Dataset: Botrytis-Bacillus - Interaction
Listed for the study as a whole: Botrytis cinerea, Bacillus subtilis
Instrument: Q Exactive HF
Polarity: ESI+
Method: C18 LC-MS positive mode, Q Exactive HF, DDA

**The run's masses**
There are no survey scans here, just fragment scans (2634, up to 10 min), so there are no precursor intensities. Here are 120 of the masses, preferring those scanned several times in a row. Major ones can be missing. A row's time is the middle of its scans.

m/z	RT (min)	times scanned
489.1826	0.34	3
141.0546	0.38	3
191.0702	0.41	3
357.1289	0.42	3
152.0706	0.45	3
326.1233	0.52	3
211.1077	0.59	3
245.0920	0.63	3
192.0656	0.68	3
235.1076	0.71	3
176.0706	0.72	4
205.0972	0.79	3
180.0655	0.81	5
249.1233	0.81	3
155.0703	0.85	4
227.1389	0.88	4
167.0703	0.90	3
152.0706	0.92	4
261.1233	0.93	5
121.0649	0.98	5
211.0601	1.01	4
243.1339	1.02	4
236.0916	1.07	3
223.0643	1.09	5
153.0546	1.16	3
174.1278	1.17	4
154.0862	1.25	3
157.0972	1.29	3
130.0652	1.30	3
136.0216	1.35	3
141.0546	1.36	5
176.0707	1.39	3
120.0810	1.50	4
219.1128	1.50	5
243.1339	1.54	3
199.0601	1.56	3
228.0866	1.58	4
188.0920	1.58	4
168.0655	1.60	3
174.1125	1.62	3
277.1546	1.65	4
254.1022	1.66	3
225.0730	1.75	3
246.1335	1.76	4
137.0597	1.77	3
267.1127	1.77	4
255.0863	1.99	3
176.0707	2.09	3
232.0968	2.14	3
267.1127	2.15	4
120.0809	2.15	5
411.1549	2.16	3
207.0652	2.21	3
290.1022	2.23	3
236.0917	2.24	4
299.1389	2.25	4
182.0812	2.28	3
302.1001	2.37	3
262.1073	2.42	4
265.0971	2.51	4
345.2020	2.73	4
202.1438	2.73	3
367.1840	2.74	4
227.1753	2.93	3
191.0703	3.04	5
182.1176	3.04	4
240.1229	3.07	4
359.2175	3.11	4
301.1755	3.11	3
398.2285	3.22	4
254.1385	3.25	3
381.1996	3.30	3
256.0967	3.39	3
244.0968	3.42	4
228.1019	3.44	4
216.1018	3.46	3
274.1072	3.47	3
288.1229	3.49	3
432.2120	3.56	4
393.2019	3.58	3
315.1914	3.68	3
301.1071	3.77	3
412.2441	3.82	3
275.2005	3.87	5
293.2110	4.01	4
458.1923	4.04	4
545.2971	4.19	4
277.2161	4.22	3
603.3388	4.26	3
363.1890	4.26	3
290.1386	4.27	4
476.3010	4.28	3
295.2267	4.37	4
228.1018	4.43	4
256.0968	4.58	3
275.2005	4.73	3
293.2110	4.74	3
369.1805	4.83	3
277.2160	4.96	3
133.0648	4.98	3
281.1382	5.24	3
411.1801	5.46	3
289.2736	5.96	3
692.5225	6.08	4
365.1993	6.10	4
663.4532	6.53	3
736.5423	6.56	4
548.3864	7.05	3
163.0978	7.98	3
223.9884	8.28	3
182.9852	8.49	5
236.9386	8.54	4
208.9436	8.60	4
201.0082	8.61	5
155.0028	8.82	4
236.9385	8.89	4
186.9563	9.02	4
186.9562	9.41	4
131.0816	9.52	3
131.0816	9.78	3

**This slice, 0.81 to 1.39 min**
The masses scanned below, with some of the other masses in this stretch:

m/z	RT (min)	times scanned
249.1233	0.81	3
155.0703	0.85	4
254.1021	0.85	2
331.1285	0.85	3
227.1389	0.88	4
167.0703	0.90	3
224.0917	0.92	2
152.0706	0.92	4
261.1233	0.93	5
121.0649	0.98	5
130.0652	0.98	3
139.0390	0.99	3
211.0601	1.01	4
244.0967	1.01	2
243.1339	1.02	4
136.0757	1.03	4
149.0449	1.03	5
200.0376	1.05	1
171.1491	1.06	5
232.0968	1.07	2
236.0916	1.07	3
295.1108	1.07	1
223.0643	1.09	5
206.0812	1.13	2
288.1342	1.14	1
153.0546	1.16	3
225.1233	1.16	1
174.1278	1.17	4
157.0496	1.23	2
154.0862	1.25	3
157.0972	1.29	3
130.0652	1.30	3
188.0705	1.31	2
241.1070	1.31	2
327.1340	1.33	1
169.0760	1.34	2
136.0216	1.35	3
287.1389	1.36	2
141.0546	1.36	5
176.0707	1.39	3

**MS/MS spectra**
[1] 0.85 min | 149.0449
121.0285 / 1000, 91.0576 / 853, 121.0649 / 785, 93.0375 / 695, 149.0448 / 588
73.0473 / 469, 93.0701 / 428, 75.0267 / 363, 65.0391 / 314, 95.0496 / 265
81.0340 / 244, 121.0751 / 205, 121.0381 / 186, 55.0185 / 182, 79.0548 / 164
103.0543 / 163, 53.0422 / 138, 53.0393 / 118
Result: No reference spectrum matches. No formula scored well. Low-mass fragments fit 95.0496 C6H7O+, 81.0340 C5H5O+, 79.0548 C6H7+.

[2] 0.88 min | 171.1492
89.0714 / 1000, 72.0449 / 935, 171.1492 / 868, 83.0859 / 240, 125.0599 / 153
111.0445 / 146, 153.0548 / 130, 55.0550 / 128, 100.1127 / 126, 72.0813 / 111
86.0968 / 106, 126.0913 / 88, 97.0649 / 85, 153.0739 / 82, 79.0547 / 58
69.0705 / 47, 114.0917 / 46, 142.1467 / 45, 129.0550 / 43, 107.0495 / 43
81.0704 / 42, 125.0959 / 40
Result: Tentatively 3-Cyclohexyl-1,1-dimethylurea, CN(C)C(=O)NC1CCCCC1 (C9H18N2O, [M+H]+).
Peak formulas, by exact mass:
- 171.1492: C9H19N2O+ (precursor)
- 126.0913: C7H12NO+
- 125.0959: C8H13O+
- 114.0917: C6H12NO+
- 100.1127: C6H14N+
- 97.0649: C6H9O+
- 89.0714: C3H9N2O+
- 86.0968: C5H12N+
- 83.0859: C6H11+
- 81.0704: C6H9+
- 79.0547: C6H7+
- 72.0813: C4H10N+
- 72.0449: C3H6NO+
- 69.0705: C5H9+
- 55.0550: C4H7+
Structure candidates for C9H18N2O [M+H]+, most likely first:
- 3-Cyclohexyl-1,1-dimethylurea, CN(C)C(=O)NC1CCCCC1 (0.54)
- something else (0.46)

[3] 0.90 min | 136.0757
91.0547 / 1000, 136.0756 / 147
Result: The ion is C8H10NO+. A better scan would help confirm this.
Peak formulas, by exact mass:
- 136.0756: C8H10NO+ (precursor)
- 91.0547: C7H7+

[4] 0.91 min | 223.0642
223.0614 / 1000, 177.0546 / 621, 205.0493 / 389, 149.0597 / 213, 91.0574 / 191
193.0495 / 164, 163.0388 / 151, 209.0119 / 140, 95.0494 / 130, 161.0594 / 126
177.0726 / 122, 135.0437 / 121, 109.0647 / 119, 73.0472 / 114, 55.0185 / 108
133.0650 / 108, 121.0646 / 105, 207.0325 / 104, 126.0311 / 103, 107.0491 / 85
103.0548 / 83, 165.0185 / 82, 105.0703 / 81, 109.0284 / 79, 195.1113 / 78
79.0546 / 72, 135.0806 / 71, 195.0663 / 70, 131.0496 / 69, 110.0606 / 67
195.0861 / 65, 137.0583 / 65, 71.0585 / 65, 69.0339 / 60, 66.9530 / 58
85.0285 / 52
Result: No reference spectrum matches. No formula scored well. Low-mass fragments fit 135.0806 C9H11O+, 110.0606 C6H8NO+, 109.0647 C7H9O+, 107.0491 C7H7O+, 105.0703 C8H9+, 103.0548 C8H7+, 95.0494 C6H7O+, 85.0285 C4H5O2+, 79.0546 C6H7+, 69.0339 C4H5O+.

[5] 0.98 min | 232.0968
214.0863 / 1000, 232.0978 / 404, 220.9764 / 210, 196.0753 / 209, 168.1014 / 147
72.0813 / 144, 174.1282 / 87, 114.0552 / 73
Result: The ion is C13H14NO3+.
Peak formulas, by exact mass:
- 232.0978: C13H14NO3+ (precursor)
- 214.0863: C13H12NO2+
- 196.0753: C13H10NO+
- 114.0552: C5H8NO2+

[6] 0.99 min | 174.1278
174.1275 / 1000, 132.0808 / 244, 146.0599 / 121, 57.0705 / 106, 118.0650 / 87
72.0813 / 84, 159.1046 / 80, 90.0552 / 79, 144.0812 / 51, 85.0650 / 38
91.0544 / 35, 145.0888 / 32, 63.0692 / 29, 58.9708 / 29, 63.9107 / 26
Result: Ion C12H16N+, likely [M+H]+ of C12H15N; structure open.
Peak formulas, by exact mass:
- 174.1275: C12H16N+ (precursor)
- 159.1046: C11H13N+•
- 145.0888: C10H11N+•
- 144.0812: C10H10N+
- 132.0808: C9H10N+
- 118.0650: C8H8N+
- 91.0544: C7H7+
- 72.0813: C4H10N+
- 57.0705: C4H9+
Structure candidates for C12H15N [M+H]+, most likely first:
- 2,2,4-Trimethyl-1,2-dihydroquinoline, CC1=CC(C)(C)Nc2ccccc21 (0.29)
- something else (0.71)

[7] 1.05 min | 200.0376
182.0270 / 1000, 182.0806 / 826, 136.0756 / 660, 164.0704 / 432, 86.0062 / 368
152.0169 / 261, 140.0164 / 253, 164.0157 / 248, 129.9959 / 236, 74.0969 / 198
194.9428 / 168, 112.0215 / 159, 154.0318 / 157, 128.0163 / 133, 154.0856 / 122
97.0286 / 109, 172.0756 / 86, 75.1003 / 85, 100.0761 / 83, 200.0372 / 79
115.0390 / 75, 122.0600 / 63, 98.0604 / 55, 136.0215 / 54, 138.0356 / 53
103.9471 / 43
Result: Ion C8H10NO3S+, likely [M+H]+ of C8H9NO3S; structure open.
Peak formulas, by exact mass:
- 200.0372: C8H10NO3S+ (precursor)
- 182.0270: C8H8NO2S+
- 154.0318: C7H8NOS+
- 152.0169: C7H6NOS+
- 140.0164: C6H6NOS+
- 136.0756: C8H10NO+
- 136.0215: C7H6NS+
- 129.9959: C4H4NO2S+
- 128.0163: C5H6NOS+
- 122.0600: C7H8NO+
- 115.0390: C5H7O3+
- 112.0215: C5H6NS+
- 100.0761: C5H10NO+
- 98.0604: C5H8NO+
- 97.0286: C5H5O2+
- 86.0062: C3H4NS+

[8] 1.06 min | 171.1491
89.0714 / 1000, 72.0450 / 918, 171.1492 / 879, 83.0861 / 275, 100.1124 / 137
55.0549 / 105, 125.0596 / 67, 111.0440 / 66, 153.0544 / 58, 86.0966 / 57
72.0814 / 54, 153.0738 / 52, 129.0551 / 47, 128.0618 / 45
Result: Ion C9H19N2O+, likely [M+H]+ of C9H18N2O; structure open.
Peak formulas, by exact mass:
- 171.1492: C9H19N2O+ (precursor)
- 100.1124: C6H14N+
- 89.0714: C3H9N2O+
- 86.0966: C5H12N+
- 83.0861: C6H11+
- 72.0814: C4H10N+
- 72.0450: C3H6NO+
- 55.0549: C4H7+
Structure candidates for C9H18N2O [M+H]+, most likely first:
- 3-Cyclohexyl-1,1-dimethylurea, CN(C)C(=O)NC1CCCCC1 (0.41)
- something else (0.59)

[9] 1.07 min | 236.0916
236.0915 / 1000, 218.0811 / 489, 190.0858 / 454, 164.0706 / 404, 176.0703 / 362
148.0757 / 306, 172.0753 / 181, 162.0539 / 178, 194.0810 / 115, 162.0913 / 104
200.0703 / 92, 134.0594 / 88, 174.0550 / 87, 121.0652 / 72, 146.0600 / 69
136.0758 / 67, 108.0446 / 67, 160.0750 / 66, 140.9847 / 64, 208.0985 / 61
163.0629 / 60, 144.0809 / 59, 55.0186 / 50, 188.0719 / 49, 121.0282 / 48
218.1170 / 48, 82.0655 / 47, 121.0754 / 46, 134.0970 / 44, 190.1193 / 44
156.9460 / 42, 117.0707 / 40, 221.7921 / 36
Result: The ion is C12H14NO4+.
Peak formulas, by exact mass:
- 236.0915: C12H14NO4+ (precursor)
- 218.0811: C12H12NO3+
- 200.0703: C12H10NO2+
- 194.0810: C10H12NO3+
- 190.0858: C11H12NO2+
- 188.0719: C11H10NO2+
- 176.0703: C10H10NO2+
- 174.0550: C10H8NO2+
- 172.0753: C11H10NO+
- 164.0706: C9H10NO2+
- 163.0629: C9H9NO2+•
- 162.0913: C10H12NO+
- 148.0757: C9H10NO+
- 146.0600: C9H8NO+
- 144.0809: C10H10N+
- 136.0758: C8H10NO+
- 134.0970: C9H12N+
- 134.0594: C8H8NO+
- 121.0652: C8H9O+
- 121.0282: C7H5O2+
- 117.0707: C9H9+
- 108.0446: C6H6NO+
- 82.0655: C5H8N+
- 55.0186: C3H3O+

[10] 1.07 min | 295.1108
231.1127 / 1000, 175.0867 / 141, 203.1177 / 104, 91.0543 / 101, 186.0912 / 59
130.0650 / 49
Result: Ion C14H19N2O3S+, likely [M+H]+ of C14H18N2O3S; structure open.
Peak formulas, by exact mass:
- 231.1127: C13H15N2O2+
- 203.1177: C12H15N2O+
- 186.0912: C12H12NO+
- 175.0867: C10H11N2O+
- 130.0650: C9H8N+
- 91.0543: C7H7+

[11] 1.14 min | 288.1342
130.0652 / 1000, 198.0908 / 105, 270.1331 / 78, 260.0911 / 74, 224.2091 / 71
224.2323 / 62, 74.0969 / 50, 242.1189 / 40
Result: Ion formula probably C15H18N3O3+.
Peak formulas, by exact mass:
- 130.0652: C9H8N+
- 74.0969: C4H12N+

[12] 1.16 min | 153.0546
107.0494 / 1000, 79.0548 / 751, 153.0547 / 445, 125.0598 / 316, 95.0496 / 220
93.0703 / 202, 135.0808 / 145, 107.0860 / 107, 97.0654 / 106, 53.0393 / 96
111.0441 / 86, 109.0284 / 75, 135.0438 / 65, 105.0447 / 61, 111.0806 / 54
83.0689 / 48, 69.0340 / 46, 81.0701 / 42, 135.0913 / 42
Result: The ion is C8H9O3+.
Peak formulas, by exact mass:
- 153.0547: C8H9O3+ (precursor)
- 135.0438: C8H7O2+
- 125.0598: C7H9O2+
- 111.0441: C6H7O2+
- 109.0284: C6H5O2+
- 107.0494: C7H7O+
- 97.0654: C6H9O+
- 95.0496: C6H7O+
- 81.0701: C6H9+
- 79.0548: C6H7+
- 69.0340: C4H5O+
- 53.0393: C4H5+

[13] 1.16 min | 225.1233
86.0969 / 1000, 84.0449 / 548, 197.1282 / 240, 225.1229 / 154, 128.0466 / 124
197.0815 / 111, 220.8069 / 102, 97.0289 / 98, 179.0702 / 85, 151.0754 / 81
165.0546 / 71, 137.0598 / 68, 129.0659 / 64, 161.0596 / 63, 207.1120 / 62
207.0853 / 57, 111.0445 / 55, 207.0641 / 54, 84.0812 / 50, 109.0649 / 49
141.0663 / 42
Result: The ion is C11H17N2O3+.
Peak formulas, by exact mass:
- 225.1229: C11H17N2O3+ (precursor)
- 197.1282: C10H17N2O2+
- 179.0702: C10H11O3+
- 165.0546: C9H9O3+
- 161.0596: C10H9O2+
- 151.0754: C9H11O2+
- 141.0663: C6H9N2O2+
- 137.0598: C8H9O2+
- 129.0659: C5H9N2O2+
- 111.0445: C6H7O2+
- 109.0649: C7H9O+
- 97.0289: C5H5O2+
- 86.0969: C5H12N+
- 84.0812: C5H10N+
- 84.0449: C4H6NO+
Structure candidates, most likely first:
- Pyroglutamylleucine, CC(C)CC(NC(=O)C1CCC(=O)N1)C(=O)O as [M+H-H2O]+ (0.14)
- CC(C)CC1NC(=O)C(CCC(=O)O)NC1=O as [M+H-H2O]+ (0.13)
- CC(C)CC1NC(=O)C2CC(=O)CN2C1=O as [M+H]+ (in silico) (0.03)
- something else (0.70)

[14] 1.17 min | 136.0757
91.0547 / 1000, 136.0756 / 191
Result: The ion is C8H10NO+. Class: Benzene and substituted derivatives. Possibly formed in the source.
Peak formulas, by exact mass:
- 136.0756: C8H10NO+ (precursor)
- 91.0547: C7H7+

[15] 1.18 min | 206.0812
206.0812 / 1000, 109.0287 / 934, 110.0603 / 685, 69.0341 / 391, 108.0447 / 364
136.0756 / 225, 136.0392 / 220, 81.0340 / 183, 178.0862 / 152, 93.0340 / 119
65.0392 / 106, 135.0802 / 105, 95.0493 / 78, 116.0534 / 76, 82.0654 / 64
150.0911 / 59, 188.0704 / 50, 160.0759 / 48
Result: The ion is C11H12NO3+.
Peak formulas, by exact mass:
- 206.0812: C11H12NO3+ (precursor)
- 188.0704: C11H10NO2+
- 178.0862: C10H12NO2+
- 160.0759: C10H10NO+
- 150.0911: C9H12NO+
- 136.0756: C8H10NO+
- 136.0392: C7H6NO2+
- 135.0802: C9H11O+
- 110.0603: C6H8NO+
- 109.0287: C6H5O2+
- 108.0447: C6H6NO+
- 95.0493: C6H7O+
- 93.0340: C6H5O+
- 82.0654: C5H8N+
- 81.0340: C5H5O+
- 69.0341: C4H5O+
- 65.0392: C5H5+
Structure candidates for C11H11NO3 [M+H]+, most likely first:
- 1-(4-hydroxyphenyl)-3-methylpyrrolidine-2,5-dione, CC1CC(=O)N(c2ccc(O)cc2)C1=O (0.16)
- 1-(4-hydroxyphenyl)piperidine-2,6-dione, O=C1CCCC(=O)N1c1ccc(O)cc1 (0.03)
- something else (0.81)

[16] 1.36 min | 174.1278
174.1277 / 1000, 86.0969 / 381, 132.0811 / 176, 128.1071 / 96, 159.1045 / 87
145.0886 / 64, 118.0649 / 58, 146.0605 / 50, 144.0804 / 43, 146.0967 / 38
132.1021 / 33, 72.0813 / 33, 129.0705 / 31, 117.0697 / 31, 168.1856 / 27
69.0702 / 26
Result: The ion is C12H16N+.
Peak formulas, by exact mass:
- 174.1277: C12H16N+ (precursor)
- 159.1045: C11H13N+•
- 146.0967: C10H12N+
- 145.0886: C10H11N+•
- 144.0804: C10H10N+
- 132.0811: C9H10N+
- 129.0705: C10H9+
- 118.0649: C8H8N+
- 117.0697: C9H9+
- 86.0969: C5H12N+
- 72.0813: C4H10N+
- 69.0702: C5H9+
Structure candidates for C12H15N [M+H]+, most likely first:
- 2,2,4-Trimethyl-1,2-dihydroquinoline, CC1=CC(C)(C)Nc2ccccc21 (0.35)
- something else (0.65)

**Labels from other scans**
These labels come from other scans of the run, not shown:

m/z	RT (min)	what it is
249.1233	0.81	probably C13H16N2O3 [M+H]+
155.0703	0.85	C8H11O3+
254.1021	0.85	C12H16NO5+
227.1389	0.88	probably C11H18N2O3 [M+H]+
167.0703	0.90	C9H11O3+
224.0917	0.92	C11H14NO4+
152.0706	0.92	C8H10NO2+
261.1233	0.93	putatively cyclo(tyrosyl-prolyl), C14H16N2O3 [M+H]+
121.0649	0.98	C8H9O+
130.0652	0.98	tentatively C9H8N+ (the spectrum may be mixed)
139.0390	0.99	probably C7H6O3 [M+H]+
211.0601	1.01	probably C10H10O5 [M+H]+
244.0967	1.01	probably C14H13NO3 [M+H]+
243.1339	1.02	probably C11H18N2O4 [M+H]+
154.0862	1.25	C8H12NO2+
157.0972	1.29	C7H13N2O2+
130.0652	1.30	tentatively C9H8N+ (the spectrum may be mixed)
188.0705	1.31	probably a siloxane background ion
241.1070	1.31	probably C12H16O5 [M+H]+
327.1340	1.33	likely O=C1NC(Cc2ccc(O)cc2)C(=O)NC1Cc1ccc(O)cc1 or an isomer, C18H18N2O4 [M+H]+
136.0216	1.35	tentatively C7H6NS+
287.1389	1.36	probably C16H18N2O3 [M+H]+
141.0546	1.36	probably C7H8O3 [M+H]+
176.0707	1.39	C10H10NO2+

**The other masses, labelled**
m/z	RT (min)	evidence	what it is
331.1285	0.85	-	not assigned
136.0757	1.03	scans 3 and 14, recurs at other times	probably C8H10NO+ (perhaps background, or a peak's tail)
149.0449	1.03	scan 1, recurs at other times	not assigned (perhaps background, or a peak's tail)
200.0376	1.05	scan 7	probably C8H9NO3S [M+H]+
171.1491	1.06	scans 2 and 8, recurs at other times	tentatively 3-Cyclohexyl-1,1-dimethylurea, C9H18N2O [M+H]+ (perhaps background, or a peak's tail)
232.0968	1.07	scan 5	C13H14NO3+
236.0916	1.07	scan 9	C12H14NO4+
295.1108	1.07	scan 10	probably C14H18N2O3S [M+H]+
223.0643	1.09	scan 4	not assigned
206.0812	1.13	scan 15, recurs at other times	C11H12NO3+ (perhaps background, or a peak's tail)
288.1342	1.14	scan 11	tentatively C15H18N3O3+
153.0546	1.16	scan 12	C8H9O3+
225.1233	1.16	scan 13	C11H17N2O3+
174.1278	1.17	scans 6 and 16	probably C12H15N [M+H]+
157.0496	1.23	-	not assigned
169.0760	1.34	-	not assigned